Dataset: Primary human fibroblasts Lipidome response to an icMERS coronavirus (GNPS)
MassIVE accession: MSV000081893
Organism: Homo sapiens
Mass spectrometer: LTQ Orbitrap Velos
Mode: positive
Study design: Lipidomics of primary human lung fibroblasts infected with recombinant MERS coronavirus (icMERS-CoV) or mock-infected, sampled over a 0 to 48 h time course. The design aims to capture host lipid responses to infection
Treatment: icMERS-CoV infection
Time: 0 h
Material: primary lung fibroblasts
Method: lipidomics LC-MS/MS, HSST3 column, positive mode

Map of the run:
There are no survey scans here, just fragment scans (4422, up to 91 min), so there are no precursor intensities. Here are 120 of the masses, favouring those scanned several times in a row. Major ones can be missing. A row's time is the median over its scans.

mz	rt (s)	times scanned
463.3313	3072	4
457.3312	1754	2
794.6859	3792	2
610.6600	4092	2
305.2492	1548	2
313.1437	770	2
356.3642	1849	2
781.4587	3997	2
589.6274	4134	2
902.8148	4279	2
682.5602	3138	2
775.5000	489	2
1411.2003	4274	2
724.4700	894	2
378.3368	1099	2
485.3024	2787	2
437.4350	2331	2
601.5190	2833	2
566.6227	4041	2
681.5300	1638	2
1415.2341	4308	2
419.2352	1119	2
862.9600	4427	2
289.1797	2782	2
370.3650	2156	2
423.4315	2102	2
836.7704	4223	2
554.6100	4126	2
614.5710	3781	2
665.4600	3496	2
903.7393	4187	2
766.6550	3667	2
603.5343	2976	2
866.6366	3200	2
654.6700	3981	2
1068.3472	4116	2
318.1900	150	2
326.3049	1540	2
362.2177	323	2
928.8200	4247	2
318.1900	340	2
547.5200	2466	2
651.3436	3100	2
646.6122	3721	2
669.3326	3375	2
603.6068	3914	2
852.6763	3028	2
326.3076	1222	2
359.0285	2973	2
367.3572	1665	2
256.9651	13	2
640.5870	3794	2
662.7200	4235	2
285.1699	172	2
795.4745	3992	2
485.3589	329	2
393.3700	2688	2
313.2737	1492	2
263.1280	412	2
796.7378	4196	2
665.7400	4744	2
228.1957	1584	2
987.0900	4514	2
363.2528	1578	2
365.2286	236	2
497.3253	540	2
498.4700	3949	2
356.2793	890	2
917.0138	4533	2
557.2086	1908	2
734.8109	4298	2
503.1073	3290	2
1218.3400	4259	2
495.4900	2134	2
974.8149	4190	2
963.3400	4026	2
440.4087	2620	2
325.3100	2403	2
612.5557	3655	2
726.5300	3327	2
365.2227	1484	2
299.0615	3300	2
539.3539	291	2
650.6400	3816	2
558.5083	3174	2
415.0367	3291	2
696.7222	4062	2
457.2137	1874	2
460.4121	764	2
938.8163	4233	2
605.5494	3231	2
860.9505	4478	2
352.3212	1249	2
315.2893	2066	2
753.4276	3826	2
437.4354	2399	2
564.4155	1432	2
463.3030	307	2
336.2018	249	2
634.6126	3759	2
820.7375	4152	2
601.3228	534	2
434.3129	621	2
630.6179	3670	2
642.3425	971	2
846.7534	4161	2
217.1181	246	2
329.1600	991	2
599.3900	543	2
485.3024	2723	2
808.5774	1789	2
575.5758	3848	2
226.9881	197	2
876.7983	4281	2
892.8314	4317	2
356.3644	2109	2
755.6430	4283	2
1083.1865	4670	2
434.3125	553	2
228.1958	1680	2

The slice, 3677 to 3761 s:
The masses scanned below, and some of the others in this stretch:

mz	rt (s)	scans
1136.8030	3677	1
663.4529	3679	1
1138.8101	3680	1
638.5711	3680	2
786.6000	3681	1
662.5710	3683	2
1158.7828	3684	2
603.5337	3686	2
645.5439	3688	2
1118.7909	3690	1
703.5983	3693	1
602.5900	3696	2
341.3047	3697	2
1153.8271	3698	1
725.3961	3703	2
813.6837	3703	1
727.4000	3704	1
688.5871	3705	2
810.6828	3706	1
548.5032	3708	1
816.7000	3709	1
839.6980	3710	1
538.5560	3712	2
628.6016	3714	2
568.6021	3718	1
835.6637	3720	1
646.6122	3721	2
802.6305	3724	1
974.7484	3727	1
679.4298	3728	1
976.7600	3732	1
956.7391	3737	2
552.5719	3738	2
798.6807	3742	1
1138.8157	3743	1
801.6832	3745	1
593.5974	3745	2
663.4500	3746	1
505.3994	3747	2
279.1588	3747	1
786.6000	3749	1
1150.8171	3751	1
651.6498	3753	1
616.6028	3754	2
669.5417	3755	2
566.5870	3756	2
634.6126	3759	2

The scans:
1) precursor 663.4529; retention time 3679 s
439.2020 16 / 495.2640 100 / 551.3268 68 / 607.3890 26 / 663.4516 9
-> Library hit: Tris(2,4-di-tert-butylphenyl)phosphate; C42H63O4P; [M+H]+; CC(C)(C)c1ccc(OP(=O)(Oc2ccc(C(C)(C)C)cc2C(C)(C)C)Oc2ccc(C(C)(C)C)cc2C(C)(C)C)c(C(C)(C)C)c1. (Organic acids and derivatives > Organic phosphoric acids and derivatives).
Peaks: 439.2020 = C26H32O4P+; 495.2640 = C30H40O4P+; 551.3268 = C34H48O4P+; 607.3890 = C38H56O4P+; 663.4516 = C42H64O4P+ (precursor)

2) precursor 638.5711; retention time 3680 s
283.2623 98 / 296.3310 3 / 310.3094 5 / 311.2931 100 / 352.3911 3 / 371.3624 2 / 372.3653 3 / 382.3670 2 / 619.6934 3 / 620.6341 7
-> Ion formula probably C39H76NO5+.
Peaks: 283.2623 = C18H35O2+; 310.3094 = C20H40NO+; 311.2931 = C20H39O2+

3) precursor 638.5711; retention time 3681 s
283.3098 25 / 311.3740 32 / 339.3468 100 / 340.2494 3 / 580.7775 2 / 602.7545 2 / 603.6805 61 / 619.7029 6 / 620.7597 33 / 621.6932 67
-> Ion formula probably C39H76NO5+. Much of the strong signal is not assigned to this ion.

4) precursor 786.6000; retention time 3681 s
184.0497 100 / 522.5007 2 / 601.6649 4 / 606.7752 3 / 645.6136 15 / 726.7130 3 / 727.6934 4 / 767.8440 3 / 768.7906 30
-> Ion formula probably C44H85NO8P+. Likely class: Glycerophospholipids.
Peaks: 645.6136 = C43H81O3+

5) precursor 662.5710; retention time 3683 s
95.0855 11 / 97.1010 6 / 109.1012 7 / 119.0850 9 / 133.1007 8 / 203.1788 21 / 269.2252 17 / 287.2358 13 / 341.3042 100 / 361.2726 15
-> [M+NH4]+ of DG 18:0_20:4, C41H72O5; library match, given at the level the spectrum supports. (diacylglycerol).
Peaks: 95.0855 = C7H11+; 97.1010 = C7H13+; 109.1012 = C8H13+; 119.0850 = C9H11+; 133.1007 = C10H13+; 203.1788 = C15H23+; 269.2252 = C20H29+; 287.2358 = C20H31O+; 341.3042 = C21H41O3+; 361.2726 = C23H37O3+

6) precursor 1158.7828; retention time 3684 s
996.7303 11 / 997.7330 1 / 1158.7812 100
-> [M+Na]+ of C60H113NO18; a weak lead is CCCCCCCCCCCCCC=CC(O)C(COC1OC(CO)C(O)C(OC2OC(CO)C(O)C(O)C2O)C1OC1OC(CO)C(O)C(O)C1O)NC(=O)CCCCCCCCCCCCCCCCCCCCCCC or something close to it. Likely class: Sphingolipids.
Peaks: 996.7303 = C54H103NNaO13+; 1158.7812 = C60H113NNaO18+ (precursor)
Ranked candidates for C60H113NO18 [M+Na]+: CCCCCCCCCCCCCC=CC(O)C(COC1OC(CO)C(O)C(OC2OC(CO)C(O)C(O)C2O)C1OC1OC(CO)C(O)C(O)C1O)NC(=O)CCCCCCCCCCCCCCCCCCCCCCC, p=28%; CCCCCCCCCCCCCC=CC(O)C(COC1OC(COC2OC(CO)C(OC3OC(CO)C(O)C(O)C3O)C(O)C2O)C(O)C(O)C1O)NC(=O)CCCCCCCCCCCCCCCCCCCCCCC, p=9%; CCCCCCCCCCCCCC=CC(O)C(COC1OC(CO)C(OC2OC(CO)C(OC3OC(CO)C(O)C(O)C3O)C(O)C2O)C(O)C1O)NC(=O)CCCCCCCCCCCCCCCCCCCCCCC, p=7%; iGb3Cer d18:1/24:0, CCCCCCCCCCCCCC=CC(O)C(COC1OC(CO)C(OC2OC(CO)C(O)C(OC3OC(CO)C(O)C(O)C3O)C2O)C(O)C1O)NC(=O)CCCCCCCCCCCCCCCCCCCCCCC, p=5%; something else, p=51%

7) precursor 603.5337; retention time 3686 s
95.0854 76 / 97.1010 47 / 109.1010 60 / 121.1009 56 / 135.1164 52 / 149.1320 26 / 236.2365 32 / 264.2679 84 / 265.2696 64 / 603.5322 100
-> The ion is C39H71O4+. Likely class: Glycerolipids. This scan alone may not settle the call.
Peaks: 95.0854 = C7H11+; 97.1010 = C7H13+; 109.1010 = C8H13+; 121.1009 = C9H13+; 135.1164 = C10H15+; 149.1320 = C11H17+; 603.5322 = C39H71O4+ (precursor)

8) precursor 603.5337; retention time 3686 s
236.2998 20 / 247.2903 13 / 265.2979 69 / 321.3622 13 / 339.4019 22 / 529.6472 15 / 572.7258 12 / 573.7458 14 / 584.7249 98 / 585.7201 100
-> Ion formula probably C39H71O4+. Much of the strong signal is not assigned to this ion.

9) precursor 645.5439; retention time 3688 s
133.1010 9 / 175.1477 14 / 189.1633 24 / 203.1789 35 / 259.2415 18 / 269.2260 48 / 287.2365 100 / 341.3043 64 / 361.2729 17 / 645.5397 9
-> Appears at about the same time as scan 5, and the two masses fit one molecule, C41H72O5, as [M+NH4]+ there and [M+H]+ here. So this ion is probably C41H73O5+.
Peaks: 133.1010 = C10H13+; 175.1477 = C13H19+; 189.1633 = C14H21+; 203.1789 = C15H23+; 259.2415 = C19H31+; 269.2260 = C20H29+; 287.2365 = C20H31O+; 341.3043 = C21H41O3+; 361.2729 = C23H37O3+; 645.5397 = C41H73O5+ (precursor)

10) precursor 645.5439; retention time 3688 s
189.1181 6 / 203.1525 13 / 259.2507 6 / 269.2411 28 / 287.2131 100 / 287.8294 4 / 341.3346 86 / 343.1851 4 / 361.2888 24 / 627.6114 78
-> Elutes with scan 5, and the two masses fit one molecule, C41H72O5, as [M+NH4]+ there and [M+H]+ here. So this ion is probably C41H73O5+.

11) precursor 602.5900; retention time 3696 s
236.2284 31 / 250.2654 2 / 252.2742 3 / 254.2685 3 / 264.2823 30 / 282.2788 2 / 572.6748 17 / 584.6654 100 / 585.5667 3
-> The ion is C40H76NO2+. This scan alone may not settle the call. Much of the strong signal is not assigned to this ion.

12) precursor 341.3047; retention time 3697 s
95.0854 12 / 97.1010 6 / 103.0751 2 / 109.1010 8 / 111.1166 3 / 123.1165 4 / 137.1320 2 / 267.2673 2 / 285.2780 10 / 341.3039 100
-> Probably MG 18:0, C21H42O4, as [M+H-H2O]+.
Peaks: 95.0854 = C7H11+; 97.1010 = C7H13+; 103.0751 = C5H11O2+; 109.1010 = C8H13+; 111.1166 = C8H15+; 123.1165 = C9H15+; 137.1320 = C10H17+; 267.2673 = C18H35O+; 285.2780 = C18H37O2+; 341.3039 = C21H41O3+ (precursor)

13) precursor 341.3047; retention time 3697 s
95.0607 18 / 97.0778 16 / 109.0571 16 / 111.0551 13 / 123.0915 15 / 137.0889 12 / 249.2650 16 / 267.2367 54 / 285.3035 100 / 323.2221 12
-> Ion formula probably C21H41O3+. This scan alone may not settle the call.

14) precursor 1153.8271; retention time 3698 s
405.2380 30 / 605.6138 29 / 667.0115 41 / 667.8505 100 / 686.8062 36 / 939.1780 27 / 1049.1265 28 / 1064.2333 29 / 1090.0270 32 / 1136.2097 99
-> Ion formula probably C60H117N2O18+. This ion alone may not settle the call.

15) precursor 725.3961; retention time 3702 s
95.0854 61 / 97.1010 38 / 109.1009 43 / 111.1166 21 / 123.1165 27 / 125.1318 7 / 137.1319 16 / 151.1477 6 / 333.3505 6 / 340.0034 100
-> By mass alone: 151.1477 C11H19+, 137.1319 C10H17+, 125.1318 C9H17+, 123.1165 C9H15+, 111.1166 C8H15+, 109.1009 C8H13+, 97.1010 C7H13+, 95.0854 C7H11+. No formula scored well. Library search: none.

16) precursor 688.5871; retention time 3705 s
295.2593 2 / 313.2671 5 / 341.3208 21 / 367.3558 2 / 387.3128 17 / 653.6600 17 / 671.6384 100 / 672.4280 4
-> Ion formula probably C43H78NO5+. Much of the strong signal is not assigned to this ion.

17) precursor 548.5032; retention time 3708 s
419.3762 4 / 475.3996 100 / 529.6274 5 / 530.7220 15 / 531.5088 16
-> Ion formula probably C35H66NO3+. This scan alone may not settle the call.

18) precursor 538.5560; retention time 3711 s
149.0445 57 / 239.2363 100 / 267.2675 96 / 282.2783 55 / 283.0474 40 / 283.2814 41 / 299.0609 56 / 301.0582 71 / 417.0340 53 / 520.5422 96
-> No formula scored well. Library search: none.

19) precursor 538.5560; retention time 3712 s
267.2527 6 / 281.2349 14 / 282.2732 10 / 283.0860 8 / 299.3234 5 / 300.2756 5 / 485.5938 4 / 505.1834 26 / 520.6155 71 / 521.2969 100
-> Ion formula probably C35H72NO2+. This scan alone may not settle the call. Much of the strong signal is not assigned to this ion.

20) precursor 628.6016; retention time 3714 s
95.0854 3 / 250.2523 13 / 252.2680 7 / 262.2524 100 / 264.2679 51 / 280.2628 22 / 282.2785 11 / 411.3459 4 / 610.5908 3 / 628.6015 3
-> Cer 42:3;O2, C42H79NO3, [M+H-H2O]+; ceramide by its class-specific fragments.
Peaks: 250.2523 = C17H32N+; 252.2680 = C17H34N+; 262.2524 = C18H32N+; 264.2679 = C18H34N+; 280.2628 = C18H34NO+; 282.2785 = C18H36NO+; 628.6015 = C42H78NO2+ (precursor)

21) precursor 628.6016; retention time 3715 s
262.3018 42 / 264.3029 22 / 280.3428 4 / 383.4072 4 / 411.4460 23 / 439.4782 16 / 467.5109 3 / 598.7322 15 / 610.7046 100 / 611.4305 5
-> The ion is C42H78NO2+. This scan alone may not settle the call. Much of the strong signal is not assigned to this ion.

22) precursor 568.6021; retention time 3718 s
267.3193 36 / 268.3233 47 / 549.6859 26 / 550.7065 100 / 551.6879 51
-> The ion is C37H78NO2+. This scan alone may not settle the call.

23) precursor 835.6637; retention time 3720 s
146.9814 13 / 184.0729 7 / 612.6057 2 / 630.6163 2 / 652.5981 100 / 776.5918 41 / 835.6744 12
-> [M+Na]+ of SM 42:2;O2, C47H93N2O6P.
Peaks: 146.9814 = C2H5NaO4P+; 776.5918 = C44H84NNaO6P+; 835.6744 = C47H93N2NaO6P+ (precursor)

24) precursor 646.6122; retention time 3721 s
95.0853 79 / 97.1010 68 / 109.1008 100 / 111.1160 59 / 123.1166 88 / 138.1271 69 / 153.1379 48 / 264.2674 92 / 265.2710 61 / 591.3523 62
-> ceramide; Cer 18:1;O2/24:2; C42H79NO3; [M+H]+.
Peaks: 95.0853 = C7H11+; 97.1010 = C7H13+; 109.1008 = C8H13+; 111.1160 = C8H15+; 123.1166 = C9H15+; 138.1271 = C9H16N+; 264.2674 = C18H34N+

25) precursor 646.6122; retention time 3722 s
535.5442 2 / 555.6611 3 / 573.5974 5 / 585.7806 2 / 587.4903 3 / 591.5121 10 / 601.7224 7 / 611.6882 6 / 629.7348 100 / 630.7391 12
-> Ion formula probably C42H80NO3+. This scan alone may not settle the call. Much of the strong signal is not assigned to this ion.

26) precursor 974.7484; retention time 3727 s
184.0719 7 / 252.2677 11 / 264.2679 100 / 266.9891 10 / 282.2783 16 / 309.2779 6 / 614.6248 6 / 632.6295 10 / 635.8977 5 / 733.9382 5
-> C54H104NO13+; most likely C54H103NO13 as [M+H]+. No structure assigned. Likely class: Sphingolipids.
Peaks: 252.2677 = C17H34N+; 264.2679 = C18H34N+; 282.2783 = C18H36NO+; 309.2779 = C20H37O2+; 614.6248 = C42H80NO+; 632.6295 = C42H82NO2+
Ranked candidates for C54H103NO13 [M+H]+: CCCCCCCCCCCCCC=CC(O)C(COC1OC(CO)C(O)C(O)C1OC1OC(CO)C(O)C(O)C1O)NC(=O)CCCCCCCCCCCCCCCCCCCCCCC, p=13%; CCCCCCCCCCCCCC=CC(O)C(COC1OC(CO)C(O)C(OC2OC(CO)C(O)C(O)C2O)C1O)NC(=O)CCCCCCCCCCCCCCCCCCCCCCC, p=12%; something else, p=75%

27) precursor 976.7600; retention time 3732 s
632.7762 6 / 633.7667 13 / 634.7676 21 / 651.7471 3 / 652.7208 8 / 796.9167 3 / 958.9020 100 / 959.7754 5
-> Ion formula probably C54H104NO13+. What was isolated is the M+2 isotope of that ion.

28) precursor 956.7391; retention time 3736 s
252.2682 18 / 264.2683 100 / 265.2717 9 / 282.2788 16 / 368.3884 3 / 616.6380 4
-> C54H102NO12+; most likely C54H103NO13 as [M+H-H2O]+. No structure assigned. Likely class: Sphingolipids.
Peaks: 252.2682 = C17H34N+; 264.2683 = C18H34N+; 282.2788 = C18H36NO+; 616.6380 = C42H82NO+

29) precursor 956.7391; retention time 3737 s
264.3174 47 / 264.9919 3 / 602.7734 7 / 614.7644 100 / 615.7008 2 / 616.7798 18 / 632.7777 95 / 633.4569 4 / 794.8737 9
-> The ion is C54H102NO12+. This scan alone may not settle the call.

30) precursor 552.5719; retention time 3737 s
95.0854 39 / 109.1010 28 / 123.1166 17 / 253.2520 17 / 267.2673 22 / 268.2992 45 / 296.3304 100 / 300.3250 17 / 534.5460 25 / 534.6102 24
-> Ion formula probably C36H74NO2+. This scan alone may not settle the call.
Peaks: 95.0854 = C7H11+; 109.1010 = C8H13+; 123.1166 = C9H15+; 253.2520 = C17H33O+; 267.2673 = C18H35O+; 268.2992 = C18H38N+; 296.3304 = C20H42N+; 300.3250 = C19H42NO+

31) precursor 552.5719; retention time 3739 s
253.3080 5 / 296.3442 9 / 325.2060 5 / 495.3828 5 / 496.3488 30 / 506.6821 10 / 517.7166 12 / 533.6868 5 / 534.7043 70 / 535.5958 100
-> Ion formula probably C36H74NO2+. This scan alone may not settle the call.

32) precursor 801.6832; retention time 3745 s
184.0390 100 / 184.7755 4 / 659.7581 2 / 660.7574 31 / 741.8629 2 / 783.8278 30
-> Ion formula probably C46H94N2O6P+.

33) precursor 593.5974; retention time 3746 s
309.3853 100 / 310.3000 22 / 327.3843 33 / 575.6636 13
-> Ion formula probably C38H77N2O2+. This scan alone may not settle the call. Much of the strong signal is not assigned to this ion.

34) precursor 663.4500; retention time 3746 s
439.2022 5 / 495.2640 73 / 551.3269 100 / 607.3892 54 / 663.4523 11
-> [M+H]+ of C42H63O4P; probably Tris(2,4-di-tert-butylphenyl)phosphate, CC(C)(C)c1ccc(OP(=O)(Oc2ccc(C(C)(C)C)cc2C(C)(C)C)Oc2ccc(C(C)(C)C)cc2C(C)(C)C)c(C(C)(C)C)c1 or a near isomer. Likely class: Organic phosphoric acids and derivatives.
Peaks: 439.2022 = C26H32O4P+; 495.2640 = C30H40O4P+; 551.3269 = C34H48O4P+; 607.3892 = C38H56O4P+; 663.4523 = C42H64O4P+ (precursor)
Ranked candidates for C42H63O4P [M+H]+: Tris(2,4-di-tert-butylphenyl)phosphate, CC(C)(C)c1ccc(OP(=O)(Oc2ccc(C(C)(C)C)cc2C(C)(C)C)Oc2ccc(C(C)(C)C)cc2C(C)(C)C)c(C(C)(C)C)c1, p=40%; tris(3,5-ditert-butylphenyl) phosphate, CC(C)(C)c1cc(OP(=O)(Oc2cc(C(C)(C)C)cc(C(C)(C)C)c2)Oc2cc(C(C)(C)C)cc(C(C)(C)C)c2)cc(C(C)(C)C)c1, p=4%; something else, p=56%

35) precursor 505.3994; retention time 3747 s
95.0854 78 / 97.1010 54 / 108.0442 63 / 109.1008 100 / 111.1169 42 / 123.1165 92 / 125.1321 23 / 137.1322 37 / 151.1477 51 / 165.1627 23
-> Tentative formulas, best first: C30H53N2O4+, score 0.61. If right, neutral C30H52N2O4, [M+H]+. Under C30H53N2O4+: fragments: 165.1627 C12H21+, 151.1477 C11H19+, 137.1322 C10H17+, 125.1321 C9H17+, 123.1165 C9H15+, 111.1169 C8H15+, 109.1008 C8H13+, 108.0442 C6H6NO+, 97.1010 C7H13+, 95.0854 C7H11+. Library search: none.

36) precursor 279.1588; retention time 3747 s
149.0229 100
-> [M+H]+ of C16H22O4; a weak lead is Dibutyl phthalate, CCCCOC(=O)c1ccccc1C(=O)OCCCC or something close to it. Likely class: Benzene and substituted derivatives.
Peaks: 149.0229 = C8H5O3+

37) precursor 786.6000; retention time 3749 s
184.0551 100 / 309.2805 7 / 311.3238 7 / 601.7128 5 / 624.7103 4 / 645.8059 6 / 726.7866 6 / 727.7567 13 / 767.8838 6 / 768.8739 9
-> Ion formula probably C44H85NO8P+. Much of the strong signal is not assigned to this ion.

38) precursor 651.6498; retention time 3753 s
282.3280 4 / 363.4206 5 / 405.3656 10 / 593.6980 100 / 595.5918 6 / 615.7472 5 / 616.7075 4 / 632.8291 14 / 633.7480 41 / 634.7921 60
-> Reads as inorganic or metal-containing ion. This scan alone may not settle the call.

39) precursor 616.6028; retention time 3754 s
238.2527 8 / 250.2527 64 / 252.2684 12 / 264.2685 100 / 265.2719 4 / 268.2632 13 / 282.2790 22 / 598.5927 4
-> Lipid: Cer 41:2;O2 (C41H79NO3, [M+H-H2O]+).
Peaks: 238.2527 = C16H32N+; 250.2527 = C17H32N+; 252.2684 = C17H34N+; 264.2685 = C18H34N+; 268.2632 = C17H34NO+; 282.2790 = C18H36NO+

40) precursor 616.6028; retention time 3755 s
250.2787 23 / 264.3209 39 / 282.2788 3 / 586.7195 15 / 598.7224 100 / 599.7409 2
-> The ion is C41H78NO2+. This scan alone may not settle the call. Much of the strong signal is not assigned to this ion.

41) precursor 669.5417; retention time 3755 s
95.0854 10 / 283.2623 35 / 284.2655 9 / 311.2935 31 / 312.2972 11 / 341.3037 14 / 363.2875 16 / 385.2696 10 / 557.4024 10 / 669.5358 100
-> By mass alone: 95.0854 C7H11+. No formula scored well. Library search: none.

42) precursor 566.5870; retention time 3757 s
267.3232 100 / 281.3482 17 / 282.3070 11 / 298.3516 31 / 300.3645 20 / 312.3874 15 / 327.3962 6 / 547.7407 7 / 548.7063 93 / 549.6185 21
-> The ion is C37H76NO2+. This scan alone may not settle the call. Much of the strong signal is not assigned to this ion.

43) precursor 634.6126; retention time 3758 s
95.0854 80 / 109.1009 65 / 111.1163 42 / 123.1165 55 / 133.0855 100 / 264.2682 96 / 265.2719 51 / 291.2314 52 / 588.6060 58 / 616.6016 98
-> Elutes with scan 39, and together they fit one molecule, C41H79NO3, as [M+H-H2O]+ there and [M+H]+ here. That would make the ion C41H80NO3+.
Peaks: 95.0854 = C7H11+; 109.1009 = C8H13+; 111.1163 = C8H15+; 123.1165 = C9H15+; 264.2682 = C18H34N+; 291.2314 = C19H31O2+; 588.6060 = C40H78NO+; 616.6016 = C41H78NO2+

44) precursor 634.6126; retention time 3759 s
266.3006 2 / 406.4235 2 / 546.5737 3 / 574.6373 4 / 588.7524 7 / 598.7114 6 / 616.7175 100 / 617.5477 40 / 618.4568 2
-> Comes out with scan 39, and together they fit one molecule, C41H79NO3, as [M+H-H2O]+ there and [M+H]+ here. That would make the ion C41H80NO3+.

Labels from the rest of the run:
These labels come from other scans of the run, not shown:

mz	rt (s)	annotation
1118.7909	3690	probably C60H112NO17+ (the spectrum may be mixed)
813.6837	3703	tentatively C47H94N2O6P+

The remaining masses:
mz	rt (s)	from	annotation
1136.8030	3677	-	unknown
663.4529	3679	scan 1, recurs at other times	putatively Tris(2,4-di-tert-butylphenyl)phosphate, C42H63O4P [M+H]+, usually a lab contaminant (perhaps background, or a peak's tail)
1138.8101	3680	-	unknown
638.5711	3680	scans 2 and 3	tentatively C39H76NO5+
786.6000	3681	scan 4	tentatively C44H85NO8P+
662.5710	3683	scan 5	putatively DG 18:0_20:4, C41H72O5 [M+NH4]+
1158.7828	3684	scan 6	tentatively CCCCCCCCCCCCCC=CC(O)C(COC1OC(CO)C(O)C(OC2OC(CO)C(O)C(O)C2O)C1OC1OC(CO)C(O)C(O)C1O)NC(=O)CCCCCCCCCCCCCCCCCCCCCCC or an isomer, C60H113NO18 [M+Na]+
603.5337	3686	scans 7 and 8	probably C39H71O4+
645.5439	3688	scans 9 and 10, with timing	probably [M+H]+ of the molecule that gives 662.5710 (putatively DG 18:0_20:4)
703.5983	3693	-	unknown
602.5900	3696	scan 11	probably C40H76NO2+ (the spectrum may be mixed)
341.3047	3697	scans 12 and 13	likely MG 18:0, C21H42O4 [M+H-H2O]+
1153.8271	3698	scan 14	tentatively C60H117N2O18+
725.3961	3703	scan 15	unknown
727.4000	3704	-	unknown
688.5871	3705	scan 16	tentatively C43H78NO5+ (the spectrum may be mixed)
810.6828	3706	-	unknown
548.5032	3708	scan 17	tentatively C35H66NO3+
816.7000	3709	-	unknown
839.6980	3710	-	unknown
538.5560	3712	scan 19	tentatively C35H72NO2+ (the spectrum may be mixed)
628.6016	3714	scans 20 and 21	Cer 42:3;O2, C42H79NO3 [M+H-H2O]+
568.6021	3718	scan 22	probably C37H78NO2+
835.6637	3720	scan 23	SM 42:2;O2, C47H93N2O6P [M+Na]+
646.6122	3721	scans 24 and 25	Cer 18:1;O2/24:2, C42H79NO3 [M+H]+
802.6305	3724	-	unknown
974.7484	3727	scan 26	probably C54H103NO13 [M+H]+
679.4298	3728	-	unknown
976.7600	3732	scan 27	perhaps an isotope peak of C54H104NO13+
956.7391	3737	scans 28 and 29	probably C54H103NO13 [M+H-H2O]+
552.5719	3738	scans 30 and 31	tentatively C36H74NO2+
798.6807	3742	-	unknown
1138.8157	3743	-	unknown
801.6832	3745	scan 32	tentatively C46H94N2O6P+
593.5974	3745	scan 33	tentatively C38H77N2O2+ (the spectrum may be mixed)
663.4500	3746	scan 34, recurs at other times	likely Tris(2,4-di-tert-butylphenyl)phosphate or an isomer, C42H63O4P [M+H]+, usually a lab contaminant (perhaps background, or a peak's tail)
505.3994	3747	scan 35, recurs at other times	unknown (perhaps background, or a peak's tail)
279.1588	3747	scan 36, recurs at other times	tentatively Dibutyl phthalate or an isomer, C16H22O4 [M+H]+, usually a lab contaminant (perhaps background, or a peak's tail)
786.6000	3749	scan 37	tentatively C44H85NO8P+ (the spectrum may be mixed)
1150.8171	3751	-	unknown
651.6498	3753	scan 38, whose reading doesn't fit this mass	unknown
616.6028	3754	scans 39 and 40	Cer 41:2;O2, C41H79NO3 [M+H-H2O]+
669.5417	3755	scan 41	unknown
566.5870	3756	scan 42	probably C37H76NO2+ (the spectrum may be mixed)
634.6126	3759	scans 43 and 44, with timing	probably [M+H]+ of the molecule that gives 616.6028 (Cer 41:2;O2)

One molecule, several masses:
- At 3683 s, 2 masses probably come from one molecule, putatively DG 18:0_20:4 (C41H72O5): 662.5710 [M+NH4]+ and 645.5439 [M+H]+.
- At 3754 s, 2 masses probably come from one molecule, Cer 41:2;O2 (C41H79NO3): 616.6028 [M+H-H2O]+ and 634.6126 [M+H]+.